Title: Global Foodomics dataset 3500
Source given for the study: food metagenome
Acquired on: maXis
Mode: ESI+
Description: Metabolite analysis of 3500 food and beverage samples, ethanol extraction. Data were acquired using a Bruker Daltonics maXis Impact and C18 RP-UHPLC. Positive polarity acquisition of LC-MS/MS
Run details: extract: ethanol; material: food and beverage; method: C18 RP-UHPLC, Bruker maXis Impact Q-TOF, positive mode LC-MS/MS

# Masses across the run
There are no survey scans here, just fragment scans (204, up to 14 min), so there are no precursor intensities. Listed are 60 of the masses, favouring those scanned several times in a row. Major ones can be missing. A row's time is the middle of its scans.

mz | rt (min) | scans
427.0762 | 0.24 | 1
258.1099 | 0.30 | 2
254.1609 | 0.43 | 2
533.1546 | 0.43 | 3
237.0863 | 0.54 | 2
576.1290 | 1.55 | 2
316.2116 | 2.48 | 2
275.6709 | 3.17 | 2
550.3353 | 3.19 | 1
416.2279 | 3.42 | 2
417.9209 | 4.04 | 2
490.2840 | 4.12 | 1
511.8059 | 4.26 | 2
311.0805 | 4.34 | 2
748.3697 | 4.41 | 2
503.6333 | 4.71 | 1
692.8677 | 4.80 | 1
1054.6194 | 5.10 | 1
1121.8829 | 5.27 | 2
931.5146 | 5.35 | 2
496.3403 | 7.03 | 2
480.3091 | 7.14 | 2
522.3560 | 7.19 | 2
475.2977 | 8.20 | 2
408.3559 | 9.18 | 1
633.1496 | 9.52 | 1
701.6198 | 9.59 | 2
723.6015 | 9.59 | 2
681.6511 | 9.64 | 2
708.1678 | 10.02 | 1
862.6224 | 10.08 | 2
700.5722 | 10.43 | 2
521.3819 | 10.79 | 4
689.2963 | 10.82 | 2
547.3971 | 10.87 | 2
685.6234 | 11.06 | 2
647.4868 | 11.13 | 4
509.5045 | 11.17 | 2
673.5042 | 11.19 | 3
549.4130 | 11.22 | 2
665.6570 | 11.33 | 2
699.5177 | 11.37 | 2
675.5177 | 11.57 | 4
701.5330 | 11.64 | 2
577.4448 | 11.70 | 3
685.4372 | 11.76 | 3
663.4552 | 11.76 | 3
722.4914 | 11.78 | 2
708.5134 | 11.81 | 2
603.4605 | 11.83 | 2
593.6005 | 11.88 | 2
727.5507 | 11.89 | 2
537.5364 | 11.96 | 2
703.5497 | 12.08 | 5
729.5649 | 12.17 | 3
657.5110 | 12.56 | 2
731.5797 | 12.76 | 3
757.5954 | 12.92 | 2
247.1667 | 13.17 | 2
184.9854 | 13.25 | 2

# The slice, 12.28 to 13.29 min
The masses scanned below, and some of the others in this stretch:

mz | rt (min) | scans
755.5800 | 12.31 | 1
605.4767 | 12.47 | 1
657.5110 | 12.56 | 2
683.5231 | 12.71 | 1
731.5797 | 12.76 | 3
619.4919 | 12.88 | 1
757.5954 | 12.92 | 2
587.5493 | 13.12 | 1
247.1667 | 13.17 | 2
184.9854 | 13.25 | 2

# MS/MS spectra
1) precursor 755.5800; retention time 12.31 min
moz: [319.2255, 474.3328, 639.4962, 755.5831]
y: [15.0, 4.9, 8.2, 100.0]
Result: Ion formula probably C45H80NaO7+.
Annotated peaks: 639.4962 C39H68NaO5+ | 755.5831 C45H80NaO7+ precursor

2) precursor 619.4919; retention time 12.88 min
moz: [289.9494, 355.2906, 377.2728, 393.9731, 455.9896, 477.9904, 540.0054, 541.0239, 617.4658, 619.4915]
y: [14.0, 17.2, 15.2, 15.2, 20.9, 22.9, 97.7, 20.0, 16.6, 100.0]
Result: Ion formula probably C36H68NaO6+. Much of the strong signal is not assigned to this ion.

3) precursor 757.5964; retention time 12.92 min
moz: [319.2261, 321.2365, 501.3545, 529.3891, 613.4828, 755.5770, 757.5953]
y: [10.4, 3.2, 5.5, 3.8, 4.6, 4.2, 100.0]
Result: Ion formula probably C45H82NaO7+.
Annotated peaks: 501.3545 C29H50NaO5+ | 529.3891 C31H54NaO5+ | 613.4828 C37H66NaO5+ | 757.5953 C45H82NaO7+ precursor

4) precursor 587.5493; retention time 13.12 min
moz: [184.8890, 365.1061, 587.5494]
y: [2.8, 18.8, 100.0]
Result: Ion formula C36H72N2NaO2+; adduct and structure open. This ion alone may not settle the call.

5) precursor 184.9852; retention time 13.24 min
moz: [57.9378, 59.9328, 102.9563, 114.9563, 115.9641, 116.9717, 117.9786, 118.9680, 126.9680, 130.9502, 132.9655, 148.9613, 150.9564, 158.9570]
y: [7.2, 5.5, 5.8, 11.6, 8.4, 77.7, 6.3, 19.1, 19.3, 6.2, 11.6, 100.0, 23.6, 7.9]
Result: Likely inorganic or metal-containing ion.

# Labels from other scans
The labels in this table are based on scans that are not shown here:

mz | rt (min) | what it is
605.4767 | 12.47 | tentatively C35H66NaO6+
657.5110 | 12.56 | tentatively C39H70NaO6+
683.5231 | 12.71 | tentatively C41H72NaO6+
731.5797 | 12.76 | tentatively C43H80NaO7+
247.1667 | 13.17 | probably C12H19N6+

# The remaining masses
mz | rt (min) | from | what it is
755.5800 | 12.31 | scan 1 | tentatively C45H80NaO7+
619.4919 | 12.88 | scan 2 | tentatively C36H68NaO6+ (the spectrum may be mixed)
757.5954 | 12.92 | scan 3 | tentatively C45H82NaO7+
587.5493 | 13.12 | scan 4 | probably C36H72N2NaO2+
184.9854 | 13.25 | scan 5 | probably an inorganic or metal-containing ion